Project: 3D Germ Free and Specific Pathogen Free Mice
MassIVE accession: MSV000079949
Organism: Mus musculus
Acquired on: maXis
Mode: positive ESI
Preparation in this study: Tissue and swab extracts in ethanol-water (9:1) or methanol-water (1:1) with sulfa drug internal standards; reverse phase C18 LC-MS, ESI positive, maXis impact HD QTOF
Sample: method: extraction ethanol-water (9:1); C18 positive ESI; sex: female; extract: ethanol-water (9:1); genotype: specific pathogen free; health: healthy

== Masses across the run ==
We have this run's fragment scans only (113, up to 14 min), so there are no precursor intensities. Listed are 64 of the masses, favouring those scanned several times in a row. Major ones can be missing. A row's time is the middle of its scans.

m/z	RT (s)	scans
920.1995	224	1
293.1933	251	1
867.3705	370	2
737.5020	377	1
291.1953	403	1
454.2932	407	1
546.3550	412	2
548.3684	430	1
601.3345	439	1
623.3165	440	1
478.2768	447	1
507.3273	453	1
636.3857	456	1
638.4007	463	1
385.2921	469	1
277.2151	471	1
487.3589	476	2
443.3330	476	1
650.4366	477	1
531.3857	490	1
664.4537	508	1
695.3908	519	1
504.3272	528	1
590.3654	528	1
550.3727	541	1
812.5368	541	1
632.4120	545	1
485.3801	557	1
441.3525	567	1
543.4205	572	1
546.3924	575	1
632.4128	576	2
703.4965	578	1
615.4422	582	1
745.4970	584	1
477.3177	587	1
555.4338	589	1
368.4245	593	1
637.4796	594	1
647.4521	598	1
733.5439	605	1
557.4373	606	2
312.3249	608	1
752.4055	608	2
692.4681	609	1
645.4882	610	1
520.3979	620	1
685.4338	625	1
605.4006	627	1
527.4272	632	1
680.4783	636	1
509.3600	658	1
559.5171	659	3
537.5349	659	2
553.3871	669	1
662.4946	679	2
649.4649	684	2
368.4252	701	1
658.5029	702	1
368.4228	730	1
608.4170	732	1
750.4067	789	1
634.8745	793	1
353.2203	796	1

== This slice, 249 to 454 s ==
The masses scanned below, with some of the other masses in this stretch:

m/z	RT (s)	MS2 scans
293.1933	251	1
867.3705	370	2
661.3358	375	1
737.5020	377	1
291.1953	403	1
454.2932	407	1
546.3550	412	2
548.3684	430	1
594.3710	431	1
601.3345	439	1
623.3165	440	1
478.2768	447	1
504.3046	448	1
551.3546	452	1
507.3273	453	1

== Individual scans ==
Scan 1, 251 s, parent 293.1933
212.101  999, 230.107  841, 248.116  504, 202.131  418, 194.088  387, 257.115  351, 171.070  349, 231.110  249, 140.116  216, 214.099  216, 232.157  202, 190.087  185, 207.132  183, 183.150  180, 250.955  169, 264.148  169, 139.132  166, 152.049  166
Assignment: Mass differences fit C3H9NO2 to 202.131.

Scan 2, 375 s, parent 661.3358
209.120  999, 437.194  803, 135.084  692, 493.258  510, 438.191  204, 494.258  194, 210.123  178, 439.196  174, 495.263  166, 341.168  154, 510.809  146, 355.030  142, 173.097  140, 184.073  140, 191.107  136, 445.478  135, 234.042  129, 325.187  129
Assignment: Tentative composition C39H49O9+. A better scan would help confirm this. Much of the strong signal is not assigned to this ion.

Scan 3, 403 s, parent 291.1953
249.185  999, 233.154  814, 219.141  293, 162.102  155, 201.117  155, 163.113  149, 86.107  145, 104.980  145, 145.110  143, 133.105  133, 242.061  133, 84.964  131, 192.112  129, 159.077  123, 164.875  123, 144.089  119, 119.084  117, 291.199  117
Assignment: Composition C18H27O3+; not identified further. Much of the strong signal is not assigned to this ion.

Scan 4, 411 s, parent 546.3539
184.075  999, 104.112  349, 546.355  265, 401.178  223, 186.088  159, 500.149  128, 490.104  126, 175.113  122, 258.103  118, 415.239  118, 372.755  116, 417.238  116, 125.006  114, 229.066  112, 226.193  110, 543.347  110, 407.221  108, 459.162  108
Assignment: C28H53NO7P+; most likely C28H52NO7P as [M+H]+. No structure assigned. Class: Glycerophospholipids.
Fragment ions: 184.075 C12H10NO+ | 186.088 C5H17NO4P+ | 407.221 C19H36O7P+ | 415.239 C25H36O3P+ | 417.238 C21H38O6P+ | 546.355 precursor

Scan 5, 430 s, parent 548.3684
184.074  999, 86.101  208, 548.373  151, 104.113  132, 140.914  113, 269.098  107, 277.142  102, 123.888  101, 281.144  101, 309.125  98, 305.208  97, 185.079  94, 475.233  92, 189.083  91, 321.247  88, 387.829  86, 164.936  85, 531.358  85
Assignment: Tentative composition C28H55NO7P+. Class: Glycerophospholipids.
Fragment ions: 184.074 C5H15NO4P+ | 277.142 C16H21O4+ | 548.373 precursor

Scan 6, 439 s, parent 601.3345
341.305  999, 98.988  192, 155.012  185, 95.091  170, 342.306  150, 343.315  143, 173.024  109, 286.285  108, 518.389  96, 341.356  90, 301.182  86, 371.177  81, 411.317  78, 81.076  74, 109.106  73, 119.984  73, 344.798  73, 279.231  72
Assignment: Tentatively the lipid LPI 18:0 (C27H53O12P, [M+H]+).
Fragment ions: 279.231 C18H31O2+ | 301.182 C19H25O3+ | 341.305 C21H41O3+

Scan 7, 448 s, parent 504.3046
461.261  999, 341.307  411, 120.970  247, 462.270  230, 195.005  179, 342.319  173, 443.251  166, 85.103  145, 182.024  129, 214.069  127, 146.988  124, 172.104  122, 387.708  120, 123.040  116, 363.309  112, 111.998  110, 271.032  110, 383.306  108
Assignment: Likely the lipid LPE 18:0 (C23H48NO7P, [M+Na]+).
Fragment ions: 341.307 C21H41O3+ | 443.251 C21H41NaO6P+ loss of C2H7NO | 461.261 C21H43NaO7P+ loss of C2H5N

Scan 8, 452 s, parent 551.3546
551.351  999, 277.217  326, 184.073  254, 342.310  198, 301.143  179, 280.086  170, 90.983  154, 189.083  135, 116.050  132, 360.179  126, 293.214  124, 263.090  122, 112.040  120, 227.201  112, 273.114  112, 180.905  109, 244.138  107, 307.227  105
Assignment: Small ions: 116.050 C8H6N+, 112.040 C5H6NO2+.

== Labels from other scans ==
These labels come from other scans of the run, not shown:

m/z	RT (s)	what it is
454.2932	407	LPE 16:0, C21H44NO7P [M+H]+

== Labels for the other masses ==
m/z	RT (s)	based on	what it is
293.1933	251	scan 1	not assigned
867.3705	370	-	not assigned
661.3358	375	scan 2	tentatively C39H49O9+ (the spectrum may be mixed)
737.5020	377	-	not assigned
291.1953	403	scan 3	probably C18H27O3+ (the spectrum may be mixed)
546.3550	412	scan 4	probably C28H52NO7P [M+H]+
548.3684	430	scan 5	tentatively C28H55NO7P+
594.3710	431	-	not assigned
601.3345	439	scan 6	tentatively LPI 18:0, C27H53O12P [M+H]+
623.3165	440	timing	probably [M+Na]+ of the molecule that gives 601.3345 (tentatively LPI 18:0)
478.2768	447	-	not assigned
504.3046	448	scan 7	likely LPE 18:0, C23H48NO7P [M+Na]+
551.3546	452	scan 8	not assigned
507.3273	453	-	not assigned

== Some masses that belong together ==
- At 439 s, 2 masses probably come from one molecule, tentatively LPI 18:0 (C27H53O12P): 601.3345 [M+H]+ and 623.3165 [M+Na]+.